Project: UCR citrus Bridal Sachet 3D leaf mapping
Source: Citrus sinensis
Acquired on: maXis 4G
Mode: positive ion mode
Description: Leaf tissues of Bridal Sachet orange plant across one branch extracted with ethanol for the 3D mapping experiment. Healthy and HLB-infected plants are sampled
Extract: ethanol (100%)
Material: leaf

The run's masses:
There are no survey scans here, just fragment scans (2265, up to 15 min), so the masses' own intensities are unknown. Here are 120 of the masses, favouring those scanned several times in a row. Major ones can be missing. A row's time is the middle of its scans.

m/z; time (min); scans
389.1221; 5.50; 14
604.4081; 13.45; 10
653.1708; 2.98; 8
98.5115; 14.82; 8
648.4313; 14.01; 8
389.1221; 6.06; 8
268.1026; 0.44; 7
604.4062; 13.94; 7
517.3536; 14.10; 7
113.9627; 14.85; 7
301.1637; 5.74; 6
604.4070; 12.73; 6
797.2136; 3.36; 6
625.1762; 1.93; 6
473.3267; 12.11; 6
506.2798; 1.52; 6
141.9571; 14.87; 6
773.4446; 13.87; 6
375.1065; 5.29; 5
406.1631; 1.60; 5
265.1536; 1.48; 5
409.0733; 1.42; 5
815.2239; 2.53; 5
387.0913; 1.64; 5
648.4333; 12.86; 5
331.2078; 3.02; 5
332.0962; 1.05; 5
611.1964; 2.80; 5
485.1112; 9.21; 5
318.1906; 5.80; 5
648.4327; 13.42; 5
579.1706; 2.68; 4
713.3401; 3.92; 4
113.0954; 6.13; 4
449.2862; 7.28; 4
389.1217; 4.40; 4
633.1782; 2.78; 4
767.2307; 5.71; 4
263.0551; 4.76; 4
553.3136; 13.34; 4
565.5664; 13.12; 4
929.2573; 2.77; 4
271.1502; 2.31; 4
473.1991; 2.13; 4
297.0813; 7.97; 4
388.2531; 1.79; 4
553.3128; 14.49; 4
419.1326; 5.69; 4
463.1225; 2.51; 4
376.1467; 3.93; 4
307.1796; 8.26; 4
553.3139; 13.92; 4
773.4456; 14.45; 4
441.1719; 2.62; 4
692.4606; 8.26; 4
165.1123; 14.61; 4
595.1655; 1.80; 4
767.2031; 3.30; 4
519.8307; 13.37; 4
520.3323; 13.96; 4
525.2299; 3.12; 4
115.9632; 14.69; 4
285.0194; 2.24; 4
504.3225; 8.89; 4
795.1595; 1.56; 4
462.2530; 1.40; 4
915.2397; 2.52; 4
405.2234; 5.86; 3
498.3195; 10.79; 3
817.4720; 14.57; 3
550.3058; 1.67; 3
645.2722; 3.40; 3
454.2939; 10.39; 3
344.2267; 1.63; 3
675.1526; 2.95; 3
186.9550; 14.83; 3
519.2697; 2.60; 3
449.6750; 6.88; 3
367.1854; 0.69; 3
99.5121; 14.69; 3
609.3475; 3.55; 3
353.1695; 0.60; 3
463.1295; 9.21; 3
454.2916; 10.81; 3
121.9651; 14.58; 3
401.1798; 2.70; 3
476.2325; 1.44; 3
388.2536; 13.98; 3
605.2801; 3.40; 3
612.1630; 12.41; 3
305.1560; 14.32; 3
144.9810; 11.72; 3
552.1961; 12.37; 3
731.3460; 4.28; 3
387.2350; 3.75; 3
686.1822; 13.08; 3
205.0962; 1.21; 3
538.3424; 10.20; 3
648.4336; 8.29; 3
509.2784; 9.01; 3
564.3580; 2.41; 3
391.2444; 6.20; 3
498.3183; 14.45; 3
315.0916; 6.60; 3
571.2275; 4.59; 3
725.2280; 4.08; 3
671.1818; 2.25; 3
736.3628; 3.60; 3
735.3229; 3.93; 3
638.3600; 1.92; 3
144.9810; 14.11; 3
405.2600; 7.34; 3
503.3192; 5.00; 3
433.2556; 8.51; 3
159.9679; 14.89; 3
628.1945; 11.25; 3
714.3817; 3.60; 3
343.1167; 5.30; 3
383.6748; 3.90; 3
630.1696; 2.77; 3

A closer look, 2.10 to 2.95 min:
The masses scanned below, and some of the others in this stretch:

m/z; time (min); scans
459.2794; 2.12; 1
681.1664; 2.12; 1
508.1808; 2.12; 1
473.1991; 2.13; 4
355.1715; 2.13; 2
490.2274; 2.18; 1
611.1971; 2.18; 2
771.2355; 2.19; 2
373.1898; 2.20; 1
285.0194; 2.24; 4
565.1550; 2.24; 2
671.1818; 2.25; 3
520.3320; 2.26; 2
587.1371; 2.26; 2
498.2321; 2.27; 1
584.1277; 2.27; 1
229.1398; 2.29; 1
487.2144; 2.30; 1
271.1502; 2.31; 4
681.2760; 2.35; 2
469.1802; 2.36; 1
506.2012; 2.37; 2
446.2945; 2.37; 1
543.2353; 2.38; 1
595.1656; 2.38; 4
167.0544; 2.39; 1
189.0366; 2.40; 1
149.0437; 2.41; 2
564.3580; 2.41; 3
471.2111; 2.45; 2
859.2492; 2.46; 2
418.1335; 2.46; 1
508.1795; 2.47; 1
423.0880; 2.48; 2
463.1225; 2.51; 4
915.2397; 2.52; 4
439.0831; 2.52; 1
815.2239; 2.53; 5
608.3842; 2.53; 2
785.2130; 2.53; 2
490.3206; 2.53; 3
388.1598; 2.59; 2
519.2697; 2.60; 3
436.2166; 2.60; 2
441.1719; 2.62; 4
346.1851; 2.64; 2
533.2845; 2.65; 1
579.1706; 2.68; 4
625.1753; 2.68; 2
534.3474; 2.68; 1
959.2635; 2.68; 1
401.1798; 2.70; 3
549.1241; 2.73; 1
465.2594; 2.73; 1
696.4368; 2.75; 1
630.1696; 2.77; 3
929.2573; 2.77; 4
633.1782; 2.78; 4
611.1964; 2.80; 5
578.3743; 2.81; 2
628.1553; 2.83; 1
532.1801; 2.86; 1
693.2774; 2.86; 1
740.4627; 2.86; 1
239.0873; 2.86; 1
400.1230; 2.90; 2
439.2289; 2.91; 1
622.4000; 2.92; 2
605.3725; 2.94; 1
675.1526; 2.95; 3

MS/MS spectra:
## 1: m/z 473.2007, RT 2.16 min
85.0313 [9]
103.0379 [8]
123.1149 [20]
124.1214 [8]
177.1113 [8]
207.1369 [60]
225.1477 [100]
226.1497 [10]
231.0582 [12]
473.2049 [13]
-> Likely formula C22H32O11 ([M+H]+, ion C22H33O11+). Confidence 0.90.
Peak formulas, by exact mass: 103.0379 C4H7O3+; 177.1113 C8H17O4+; 207.1369 C13H19O2+; 225.1477 C13H21O3+; 473.2049 C22H33O11+ precursor

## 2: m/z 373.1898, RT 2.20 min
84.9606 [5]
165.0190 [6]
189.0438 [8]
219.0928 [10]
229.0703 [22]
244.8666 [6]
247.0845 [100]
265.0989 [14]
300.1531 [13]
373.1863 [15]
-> Ion formula probably C24H25N2O2+. Confidence 0.59.
Peak formulas, by exact mass: 247.0845 C16H11N2O+; 265.0989 C21H13+; 373.1863 C24H25N2O2+ precursor

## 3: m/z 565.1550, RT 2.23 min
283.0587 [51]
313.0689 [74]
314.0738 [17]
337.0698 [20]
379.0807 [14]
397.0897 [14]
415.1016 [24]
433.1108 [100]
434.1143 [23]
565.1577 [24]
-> Ion formula C26H29O14+; adduct and structure open. Confidence 1.00. Class: Flavonoids.
Peak formulas, by exact mass: 283.0587 C16H11O5+; 313.0689 C17H13O6+; 337.0698 C19H13O6+; 397.0897 C21H17O8+; 415.1016 C21H19O9+; 433.1108 C21H21O10+; 565.1577 C26H29O14+ precursor

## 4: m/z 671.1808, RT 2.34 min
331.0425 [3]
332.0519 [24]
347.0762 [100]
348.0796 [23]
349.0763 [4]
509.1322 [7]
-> Likely formula C29H34O18 ([M+H]+, ion C29H35O18+). Confidence 0.94. Class: Flavonoids.
Peak formulas, by exact mass: 332.0519 C16H12O8+•; 347.0762 C17H15O8+; 349.0763 C13H17O11+
Possible structures for C29H34O18 [M+H]+ (probability): COc1cc(-c2oc3cc(O)c(OC)c(O)c3c(=O)c2OC2OC(COC3OC(CO)C(O)C(O)C3O)C(O)C(O)C2O)ccc1O: 0.08; Limocitrin 3-O-sophoroside, COc1cc(-c2oc3c(OC)c(O)cc(O)c3c(=O)c2OC2OC(CO)C(O)C(O)C2OC2OC(CO)C(O)C(O)C2O)ccc1O: 0.03; COc1cc(-c2oc3c(OC)c(O)cc(O)c3c(=O)c2OC2OC(COC3OC(CO)C(O)C(O)C3O)C(O)C(O)C2O)ccc1O (in silico): 0.03; none of these: 0.86

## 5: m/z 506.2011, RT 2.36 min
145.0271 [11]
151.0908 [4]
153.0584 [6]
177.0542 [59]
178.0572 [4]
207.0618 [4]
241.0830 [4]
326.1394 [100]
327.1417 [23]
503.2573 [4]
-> Ion formula C25H32NO10+; adduct and structure open.

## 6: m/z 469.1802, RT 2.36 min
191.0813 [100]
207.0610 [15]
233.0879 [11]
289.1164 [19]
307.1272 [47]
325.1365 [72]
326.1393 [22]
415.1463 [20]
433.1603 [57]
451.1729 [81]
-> Losses from the precursor: 2 H2O to 433.1603, C6H10O5 to 307.1272, C6H12O6 to 289.1164. No confident formula. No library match.

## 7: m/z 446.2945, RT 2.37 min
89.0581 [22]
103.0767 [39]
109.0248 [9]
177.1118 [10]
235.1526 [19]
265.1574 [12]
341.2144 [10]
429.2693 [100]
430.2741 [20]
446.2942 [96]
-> [M+NH4]+ of C19H40O10, probably nonaethylene glycol monomethyl ether, COCCOCCOCCOCCOCCOCCOCCOCCOCCO. Confidence 0.71.
Peak formulas, by exact mass: 177.1118 C8H17O4+; 235.1526 C11H23O5+; 341.2144 C15H33O8+; 429.2693 C19H41O10+ (loss of NH3); 446.2942 C19H44NO10+ precursor
Possible structures for C19H40O10 [M+NH4]+ (probability): nonaethylene glycol monomethyl ether, COCCOCCOCCOCCOCCOCCOCCOCCOCCO: 0.71; none of these: 0.29

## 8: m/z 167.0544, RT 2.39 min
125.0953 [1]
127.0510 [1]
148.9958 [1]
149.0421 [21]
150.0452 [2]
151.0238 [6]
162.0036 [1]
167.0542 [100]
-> Ion formula probably C5H11O6+. This scan alone may not settle the call.

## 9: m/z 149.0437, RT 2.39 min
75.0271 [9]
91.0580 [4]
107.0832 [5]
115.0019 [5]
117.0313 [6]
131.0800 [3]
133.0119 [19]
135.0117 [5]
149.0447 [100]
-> Ion formula probably C5H9O5+.

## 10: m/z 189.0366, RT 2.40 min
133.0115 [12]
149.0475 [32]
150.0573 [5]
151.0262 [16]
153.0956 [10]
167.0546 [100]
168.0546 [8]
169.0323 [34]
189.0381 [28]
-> Likely siloxane background ion. Confidence 0.95.

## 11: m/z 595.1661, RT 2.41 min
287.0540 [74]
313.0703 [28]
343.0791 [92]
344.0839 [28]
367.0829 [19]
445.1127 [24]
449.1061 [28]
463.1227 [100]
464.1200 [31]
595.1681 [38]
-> Ion formula C27H31O15+; adduct and structure open. Confidence 1.00.
Peak formulas, by exact mass: 287.0540 C15H11O6+; 313.0703 C17H13O6+; 343.0791 C18H15O7+; 445.1127 C22H21O10+; 449.1061 C21H21O11+; 463.1227 C22H23O11+; 595.1681 C27H31O15+ precursor

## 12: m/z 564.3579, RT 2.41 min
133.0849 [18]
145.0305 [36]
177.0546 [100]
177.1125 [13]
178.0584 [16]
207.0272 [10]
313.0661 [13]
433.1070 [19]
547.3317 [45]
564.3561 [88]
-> [M+NH4]+ of C24H50O13, probably dodecaethylene glycol, OCCOCCOCCOCCOCCOCCOCCOCCOCCOCCOCCOCCO. This scan alone may not settle the call. Confidence 0.78.
Peak formulas, by exact mass: 133.0849 C6H13O3+; 177.0546 C10H9O3+; 177.1125 C8H17O4+; 207.0272 C10H7O5+; 547.3317 C24H51O13+ (loss of NH3); 564.3561 C24H54NO13+ precursor
Possible structures for C24H50O13 [M+NH4]+ (probability): dodecaethylene glycol, OCCOCCOCCOCCOCCOCCOCCOCCOCCOCCOCCOCCO: 0.78; none of these: 0.22

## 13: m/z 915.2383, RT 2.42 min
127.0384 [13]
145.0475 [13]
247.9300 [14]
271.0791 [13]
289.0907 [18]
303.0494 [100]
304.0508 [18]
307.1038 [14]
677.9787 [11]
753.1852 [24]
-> Likely formula C39H46O25 ([M+H]+, ion C39H47O25+). Confidence 0.70.
Peak formulas, by exact mass: 127.0384 C6H7O3+; 271.0791 C12H15O7+; 289.0907 C12H17O8+; 303.0494 C15H11O7+; 677.9787 C22H14O25+•; 753.1852 C33H37O20+

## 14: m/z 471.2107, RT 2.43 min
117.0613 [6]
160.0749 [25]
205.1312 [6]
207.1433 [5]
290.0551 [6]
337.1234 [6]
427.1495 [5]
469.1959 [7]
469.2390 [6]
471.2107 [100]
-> No confident formula. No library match.

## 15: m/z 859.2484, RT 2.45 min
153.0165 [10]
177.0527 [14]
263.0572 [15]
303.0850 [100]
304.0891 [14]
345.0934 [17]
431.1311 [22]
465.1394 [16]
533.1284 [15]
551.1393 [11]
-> Likely formula C37H46O23 ([M+H]+, ion C37H47O23+). Confidence 0.90. Class: Flavonoids.
Peak formulas, by exact mass: 303.0850 C16H15O6+; 431.1311 C22H23O9+; 465.1394 C22H25O11+; 533.1284 C25H25O13+; 551.1393 C25H27O14+

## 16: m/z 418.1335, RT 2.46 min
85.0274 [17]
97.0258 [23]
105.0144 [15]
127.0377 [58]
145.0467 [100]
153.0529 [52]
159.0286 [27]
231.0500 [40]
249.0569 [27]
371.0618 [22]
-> Ion formula probably C17H24NO11+. This scan alone may not settle the call. Much of the strong signal is not assigned to this ion.

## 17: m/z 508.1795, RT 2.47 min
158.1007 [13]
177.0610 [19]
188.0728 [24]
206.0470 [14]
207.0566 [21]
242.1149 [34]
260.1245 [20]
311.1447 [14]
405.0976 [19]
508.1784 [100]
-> Ion formula C24H30NO11+; adduct and structure open. This scan alone may not settle the call.

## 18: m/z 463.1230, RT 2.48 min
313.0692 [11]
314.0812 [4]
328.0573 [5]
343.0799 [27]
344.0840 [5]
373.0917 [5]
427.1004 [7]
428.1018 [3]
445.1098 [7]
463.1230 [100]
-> Ion formula C22H23O11+; adduct and structure open. Confidence 1.00. Class: Flavonoids.
Peak formulas, by exact mass: 313.0692 C17H13O6+; 328.0573 C17H12O7+•; 343.0799 C18H15O7+; 373.0917 C19H17O8+ (loss of C3H6O3); 427.1004 C22H19O9+ (loss of 2 H2O); 445.1098 C22H21O10+ (loss of H2O); 463.1230 C22H23O11+ precursor

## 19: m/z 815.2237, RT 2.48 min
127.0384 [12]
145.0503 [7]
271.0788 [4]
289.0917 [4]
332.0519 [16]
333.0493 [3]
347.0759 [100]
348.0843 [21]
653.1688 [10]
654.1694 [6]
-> Likely formula C35H42O22 ([M+H]+, ion C35H43O22+). Confidence 0.94.
Peak formulas, by exact mass: 127.0384 C6H7O3+; 271.0788 C12H15O7+; 332.0519 C16H12O8+•; 347.0759 C17H15O8+; 348.0843 C17H16O8+•; 653.1688 C29H33O17+
Possible structures for C35H42O22 [M+H]+ (probability): COc1cc(-c2oc3c(OC)c(O)cc(O)c3c(=O)c2OC2OC(COC(=O)CC(C)(O)CC(=O)OC3OC(CO)C(O)C(O)C3O)C(O)C(O)C2O)ccc1O: 0.16; none of these: 0.84

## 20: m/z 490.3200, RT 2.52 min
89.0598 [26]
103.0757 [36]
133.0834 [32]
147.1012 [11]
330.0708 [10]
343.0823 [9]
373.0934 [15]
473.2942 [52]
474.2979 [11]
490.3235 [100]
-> Ion formula probably C21H48NO11+. Confidence 0.58.
Peak formulas, by exact mass: 89.0598 C4H9O2+; 103.0757 C5H11O2+; 147.1012 C7H15O3+; 473.2942 C21H45O11+ (loss of NH3); 490.3235 C21H48NO11+ precursor
Possible structures for C21H44O11 [M+NH4]+ (probability): COCCOCCOCCOCCOCCOCCOCCOCCOCCOCCO: 0.38; OCCCOCCOCCOCCOCCOCCOCCOCCOCCOCCO (in silico): 0.04; none of these: 0.58

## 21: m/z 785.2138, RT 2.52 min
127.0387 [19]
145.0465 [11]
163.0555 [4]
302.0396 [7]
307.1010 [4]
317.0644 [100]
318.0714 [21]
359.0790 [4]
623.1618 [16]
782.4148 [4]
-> Likely formula C34H40O21 ([M+H]+, ion C34H41O21+). Confidence 0.94.
Peak formulas, by exact mass: 127.0387 C6H7O3+; 317.0644 C16H13O7+; 318.0714 C16H14O7+•

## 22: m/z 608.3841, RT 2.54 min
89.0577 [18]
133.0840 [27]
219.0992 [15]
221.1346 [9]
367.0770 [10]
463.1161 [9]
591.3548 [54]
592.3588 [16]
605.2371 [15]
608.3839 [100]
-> Ion formula probably C26H58NO14+. This scan alone may not settle the call.

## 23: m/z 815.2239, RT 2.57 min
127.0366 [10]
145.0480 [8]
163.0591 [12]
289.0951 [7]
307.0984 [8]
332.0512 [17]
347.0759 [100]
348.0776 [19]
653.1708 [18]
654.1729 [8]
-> Likely formula C35H42O22 ([M+H]+, ion C35H43O22+). Confidence 0.91.
Peak formulas, by exact mass: 145.0480 C6H9O4+; 163.0591 C6H11O5+; 332.0512 C16H12O8+•; 347.0759 C17H15O8+; 653.1708 C29H33O17+
Possible structures for C35H42O22 [M+H]+ (probability): COc1cc(-c2oc3c(OC)c(O)cc(O)c3c(=O)c2OC2OC(COC(=O)CC(C)(O)CC(=O)OC3OC(CO)C(O)C(O)C3O)C(O)C(O)C2O)ccc1O: 0.16; none of these: 0.84

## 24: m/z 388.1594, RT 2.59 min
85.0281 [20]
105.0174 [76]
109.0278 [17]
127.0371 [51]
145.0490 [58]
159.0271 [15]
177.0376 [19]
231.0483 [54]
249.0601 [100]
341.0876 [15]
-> Likely formula C17H22O9 ([M+NH4]+, ion C17H26NO9+). Confidence 0.79.
Peak formulas, by exact mass: 85.0281 C4H5O2+; 105.0174 C3H5O4+; 109.0278 C6H5O2+; 145.0490 C6H9O4+; 231.0483 C9H11O7+; 249.0601 C9H13O8+
Possible structures (probability): C=CCOC1OC(COC(C)=O)C(OC(C)=O)C(OC(C)=O)C1NC(C)=O as [M+H]+: 0.11; COc1ccc(OC2OC(COC(C)=O)C(O)C(O)C2OC(C)=O)cc1 as [M+NH4]+: 0.06; O=C(O)CC(=O)OCC1OC(OCCc2ccccc2)C(O)C(O)C1O as [M+NH4]+ (in silico): 0.04; Cc1ccc(OC2OC(COC(=O)CC(=O)O)C(O)C(O)C2O)cc1C as [M+NH4]+ (in silico): 0.03; none of these: 0.76

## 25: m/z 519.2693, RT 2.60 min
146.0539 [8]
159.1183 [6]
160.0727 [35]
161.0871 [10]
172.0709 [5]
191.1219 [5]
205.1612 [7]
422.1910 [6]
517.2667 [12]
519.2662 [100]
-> Ion formula probably C27H39N2O8+. This scan alone may not settle the call.

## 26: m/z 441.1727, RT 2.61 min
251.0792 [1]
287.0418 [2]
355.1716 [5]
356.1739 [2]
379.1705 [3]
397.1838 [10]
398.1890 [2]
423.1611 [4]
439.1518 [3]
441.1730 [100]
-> Ion formula probably C19H30NaO10+. Confidence 0.65.
Peak formulas, by exact mass: 355.1716 C16H28NaO7+ (loss of C3H2O3); 379.1705 C18H28NaO7+ (loss of CH2O3); 397.1838 C18H30NaO8+ (loss of CO2); 423.1611 C19H28NaO9+ (loss of H2O); 441.1730 C19H30NaO10+ precursor

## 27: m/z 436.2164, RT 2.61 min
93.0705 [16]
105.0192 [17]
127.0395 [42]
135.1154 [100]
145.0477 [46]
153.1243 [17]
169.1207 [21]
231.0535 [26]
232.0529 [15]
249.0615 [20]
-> Likely formula C19H30O10 ([M+NH4]+, ion C19H34NO10+).

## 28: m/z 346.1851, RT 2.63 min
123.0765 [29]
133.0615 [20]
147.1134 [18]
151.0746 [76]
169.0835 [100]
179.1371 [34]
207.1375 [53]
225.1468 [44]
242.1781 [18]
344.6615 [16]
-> Ion formula probably C16H28NO7+. Much of the strong signal is not assigned to this ion.

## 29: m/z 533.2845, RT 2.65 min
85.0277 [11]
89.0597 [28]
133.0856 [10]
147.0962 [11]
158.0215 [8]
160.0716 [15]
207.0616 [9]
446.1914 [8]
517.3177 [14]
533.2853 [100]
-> Small ions: 133.0856 C6H13O3+, 89.0597 C4H9O2+, 85.0277 C4H5O2+. Possible markers: 133.0856 (polyethylene glycol unit), 89.0597 (polyethylene glycol unit). No confident formula. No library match.

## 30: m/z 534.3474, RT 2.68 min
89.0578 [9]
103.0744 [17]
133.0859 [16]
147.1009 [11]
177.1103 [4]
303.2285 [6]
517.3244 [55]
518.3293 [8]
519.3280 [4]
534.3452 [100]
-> Ion formula probably C23H52NO12+. This scan alone may not settle the call.

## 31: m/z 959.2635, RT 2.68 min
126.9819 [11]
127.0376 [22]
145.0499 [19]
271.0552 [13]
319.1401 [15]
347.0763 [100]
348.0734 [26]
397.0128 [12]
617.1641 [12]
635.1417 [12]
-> Ion formula probably C41H51O26+. This scan alone may not settle the call. Confidence 0.81.
Peak formulas, by exact mass: 127.0376 C6H7O3+; 145.0499 C6H9O4+; 347.0763 C17H15O8+; 635.1417 C25H31O19+

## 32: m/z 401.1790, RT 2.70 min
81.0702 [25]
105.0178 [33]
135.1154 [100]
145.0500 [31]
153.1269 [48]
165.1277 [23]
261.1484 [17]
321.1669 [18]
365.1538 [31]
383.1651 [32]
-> Ion formula probably C19H29O9+. Confidence 0.59.
Peak formulas, by exact mass: 81.0702 C6H9+; 105.0178 C3H5O4+; 135.1154 C10H15+; 145.0500 C6H9O4+; 153.1269 C10H17O+; 165.1277 C11H17O+; 261.1484 C16H21O3+; 321.1669 C18H25O5+ (loss of CH4O4)

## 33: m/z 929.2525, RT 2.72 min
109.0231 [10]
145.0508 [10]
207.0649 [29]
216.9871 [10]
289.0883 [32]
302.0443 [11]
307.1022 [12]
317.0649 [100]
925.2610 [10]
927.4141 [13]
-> Ion formula C40H49O25+; adduct and structure open. This scan alone may not settle the call. Confidence 0.94.
Peak formulas, by exact mass: 207.0649 C11H11O4+; 307.1022 C12H19O9+; 317.0649 C16H13O7+

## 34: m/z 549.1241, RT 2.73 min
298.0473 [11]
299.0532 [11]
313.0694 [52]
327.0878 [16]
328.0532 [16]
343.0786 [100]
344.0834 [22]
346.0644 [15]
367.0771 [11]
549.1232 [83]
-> Likely formula C25H24O14 ([M+H]+, ion C25H25O14+). This scan alone may not settle the call. Confidence 0.91.
Peak formulas, by exact mass: 298.0473 C16H10O6+•; 299.0532 C16H11O6+; 313.0694 C17H13O6+; 343.0786 C18H15O7+; 549.1232 C25H25O14+ precursor

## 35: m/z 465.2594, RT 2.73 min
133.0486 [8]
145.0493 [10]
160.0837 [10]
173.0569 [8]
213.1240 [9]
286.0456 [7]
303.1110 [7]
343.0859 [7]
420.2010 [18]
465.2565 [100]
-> Losses from the precursor: C2H7N to 420.2010. No confident formula. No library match.

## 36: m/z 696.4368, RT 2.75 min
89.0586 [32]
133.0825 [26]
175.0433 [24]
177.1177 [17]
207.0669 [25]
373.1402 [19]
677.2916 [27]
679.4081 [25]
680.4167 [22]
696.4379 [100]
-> Ion formula C30H66NO16+; adduct and structure open. This scan alone may not settle the call.

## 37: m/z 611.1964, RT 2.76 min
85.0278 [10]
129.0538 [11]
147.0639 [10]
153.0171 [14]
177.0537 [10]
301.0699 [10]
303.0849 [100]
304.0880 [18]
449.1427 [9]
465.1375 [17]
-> Putatively Hesperidin (C28H34O15, [M+H]+): COc1ccc(C2CC(=O)c3c(O)cc(OC4OC(COC5OC(C)C(O)C(O)C5O)C(O)C(O)C4O)cc3O2)cc1O The spectrum does not separate it from 7-[(2-O-alpha-L-Rhamnopyranosyl-beta-D-glucopyranosyl)oxy]-4',5-dihydroxy-3'-methoxyflavanone (COc1cc(C2CC(=O)c3c(O)cc(OC4OC(CO)C(O)C(O)C4OC4OC(C)C(O)C(O)C4O)cc3O2)ccc1O). Compound class: Phenylpropanoids and polyketides > Flavonoids.
Peak formulas, by exact mass: 85.0278 C4H5O2+; 129.0538 C6H9O3+; 147.0639 C6H11O4+; 153.0171 C7H5O4+; 177.0537 C10H9O3+; 303.0849 C16H15O6+; 449.1427 C22H25O10+; 465.1375 C22H25O11+

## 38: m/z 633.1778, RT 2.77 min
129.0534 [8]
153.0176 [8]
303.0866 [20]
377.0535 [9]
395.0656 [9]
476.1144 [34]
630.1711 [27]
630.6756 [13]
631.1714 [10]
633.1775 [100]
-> Appears at about the same time as scan 37, and the two masses fit one molecule, C28H34O15, as [M+H]+ there and [M+Na]+ here. From this scan alone: Likely COc1cc(C2CC(=O)c3c(O)cc(OC4OC(CO)C(O)C(O)C4OC4OC(C)C(O)C(O)C4O)cc3O2)ccc1O or a close isomer (C28H34O15, [M+Na]+). Confidence 0.81.
Peak formulas, by exact mass: 129.0534 C6H9O3+; 153.0176 C7H5O4+; 303.0866 C16H15O6+

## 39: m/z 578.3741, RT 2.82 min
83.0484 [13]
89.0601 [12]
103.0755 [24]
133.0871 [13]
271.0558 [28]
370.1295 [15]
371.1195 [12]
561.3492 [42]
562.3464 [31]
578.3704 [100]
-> Ion formula C25H56NO13+; adduct and structure open. This scan alone may not settle the call.

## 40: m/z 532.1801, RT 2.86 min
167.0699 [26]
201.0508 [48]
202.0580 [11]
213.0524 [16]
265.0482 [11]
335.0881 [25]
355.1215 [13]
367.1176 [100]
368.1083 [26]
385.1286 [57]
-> Ion formula probably C26H30NO11+. This scan alone may not settle the call. Confidence 0.83.
Peak formulas, by exact mass: 167.0699 C9H11O3+; 265.0482 C16H9O4+; 355.1215 C13H23O11+; 367.1176 C21H19O6+; 368.1083 C17H20O9+•; 385.1286 C21H21O7+

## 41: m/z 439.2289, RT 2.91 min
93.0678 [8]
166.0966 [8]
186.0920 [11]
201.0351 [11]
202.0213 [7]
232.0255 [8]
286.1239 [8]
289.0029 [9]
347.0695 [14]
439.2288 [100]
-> Ion formula probably C21H36NaO8+.

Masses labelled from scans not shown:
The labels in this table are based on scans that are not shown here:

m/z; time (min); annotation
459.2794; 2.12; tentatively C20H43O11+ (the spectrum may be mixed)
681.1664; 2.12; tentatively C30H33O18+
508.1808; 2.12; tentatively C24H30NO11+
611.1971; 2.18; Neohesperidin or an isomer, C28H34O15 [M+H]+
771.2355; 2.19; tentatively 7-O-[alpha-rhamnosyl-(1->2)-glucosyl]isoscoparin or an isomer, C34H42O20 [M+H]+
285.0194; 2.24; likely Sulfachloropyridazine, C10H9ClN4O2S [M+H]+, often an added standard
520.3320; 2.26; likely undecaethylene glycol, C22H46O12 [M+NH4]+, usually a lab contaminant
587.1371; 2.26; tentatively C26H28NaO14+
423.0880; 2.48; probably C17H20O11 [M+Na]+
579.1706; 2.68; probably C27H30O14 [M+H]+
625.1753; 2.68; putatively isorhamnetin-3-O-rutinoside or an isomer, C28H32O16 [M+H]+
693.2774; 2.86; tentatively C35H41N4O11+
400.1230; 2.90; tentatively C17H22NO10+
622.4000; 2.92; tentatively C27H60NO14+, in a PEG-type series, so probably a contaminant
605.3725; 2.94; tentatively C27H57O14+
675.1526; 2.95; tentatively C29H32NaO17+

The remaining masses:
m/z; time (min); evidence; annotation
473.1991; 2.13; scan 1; probably C22H32O11 [M+H]+
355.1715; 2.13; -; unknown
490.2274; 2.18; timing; probably [M+NH4]+ of the molecule that gives 473.1991 (C22H32O11)
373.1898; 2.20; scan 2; tentatively C24H25N2O2+
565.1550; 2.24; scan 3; C26H29O14+
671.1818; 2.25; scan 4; probably C29H34O18 [M+H]+
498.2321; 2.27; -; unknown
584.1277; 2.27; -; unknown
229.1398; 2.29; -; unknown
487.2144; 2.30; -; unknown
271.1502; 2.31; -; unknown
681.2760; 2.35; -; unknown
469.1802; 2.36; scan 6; unknown
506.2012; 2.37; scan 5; probably C25H32NO10+
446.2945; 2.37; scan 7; likely nonaethylene glycol monomethyl ether, C19H40O10 [M+NH4]+, usually a lab contaminant
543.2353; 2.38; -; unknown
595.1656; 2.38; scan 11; C27H31O15+
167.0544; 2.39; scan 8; tentatively C5H11O6+
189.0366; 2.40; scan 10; probably a siloxane background ion
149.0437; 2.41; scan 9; tentatively C5H9O5+
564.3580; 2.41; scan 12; likely dodecaethylene glycol, C24H50O13 [M+NH4]+, usually a lab contaminant
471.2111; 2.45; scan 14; unknown
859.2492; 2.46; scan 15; probably C37H46O23 [M+H]+
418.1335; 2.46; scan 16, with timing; probably [M+NH4]+ of the molecule that gives 423.0880 (C17H20O11)
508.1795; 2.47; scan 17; probably C24H30NO11+
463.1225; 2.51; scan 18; C22H23O11+
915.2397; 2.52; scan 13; probably C39H46O25 [M+H]+
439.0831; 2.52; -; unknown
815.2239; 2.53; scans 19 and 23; probably C35H42O22 [M+H]+
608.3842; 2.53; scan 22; tentatively C26H58NO14+
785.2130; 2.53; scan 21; probably C34H40O21 [M+H]+
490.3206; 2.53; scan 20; tentatively C21H48NO11+, in a PEG-type series, so probably a contaminant
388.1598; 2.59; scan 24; probably C17H22O9 [M+NH4]+
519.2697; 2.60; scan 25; tentatively C27H39N2O8+
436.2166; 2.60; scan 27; probably C19H30O10 [M+NH4]+
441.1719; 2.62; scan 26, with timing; probably [M+Na]+ of the molecule that gives 436.2166 (C19H30O10)
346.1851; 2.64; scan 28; tentatively C16H28NO7+ (the spectrum may be mixed)
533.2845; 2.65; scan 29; unknown
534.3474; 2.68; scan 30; tentatively C23H52NO12+, in a PEG-type series, so probably a contaminant
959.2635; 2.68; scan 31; tentatively C41H51O26+
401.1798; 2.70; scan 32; tentatively C19H29O9+
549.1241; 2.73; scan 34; probably C25H24O14 [M+H]+
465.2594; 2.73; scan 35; unknown
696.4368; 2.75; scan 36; probably C30H66NO16+
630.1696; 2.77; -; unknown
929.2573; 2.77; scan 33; probably C40H49O25+
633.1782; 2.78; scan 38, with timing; likely COc1cc(C2CC(=O)c3c(O)cc(OC4OC(CO)C(O)C(O)C4OC4OC(C)C(O)C(O)C4O)cc3O2)ccc1O or an isomer, C28H34O15 [M+Na]+, though it may just be [M+Na]+ of the molecule that gives 611.1964 (putatively Hesperidin or an isomer)
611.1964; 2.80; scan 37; putatively Hesperidin or an isomer, C28H34O15 [M+H]+
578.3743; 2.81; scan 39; probably C25H56NO13+, in a PEG-type series, so probably a contaminant
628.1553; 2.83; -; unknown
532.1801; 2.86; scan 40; tentatively C26H30NO11+
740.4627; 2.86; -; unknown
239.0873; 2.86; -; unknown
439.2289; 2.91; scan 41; tentatively C21H36NaO8+

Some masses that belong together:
- At 2.13 min, 2 masses probably come from one molecule, C22H32O11: 473.1991 [M+H]+ and 490.2274 [M+NH4]+.
- At 2.48 min, 2 masses probably come from one molecule, C17H20O11: 423.0880 [M+Na]+ and 418.1335 [M+NH4]+.
- At 2.60 min, 2 masses probably come from one molecule, C19H30O10: 436.2166 [M+NH4]+ and 441.1719 [M+Na]+.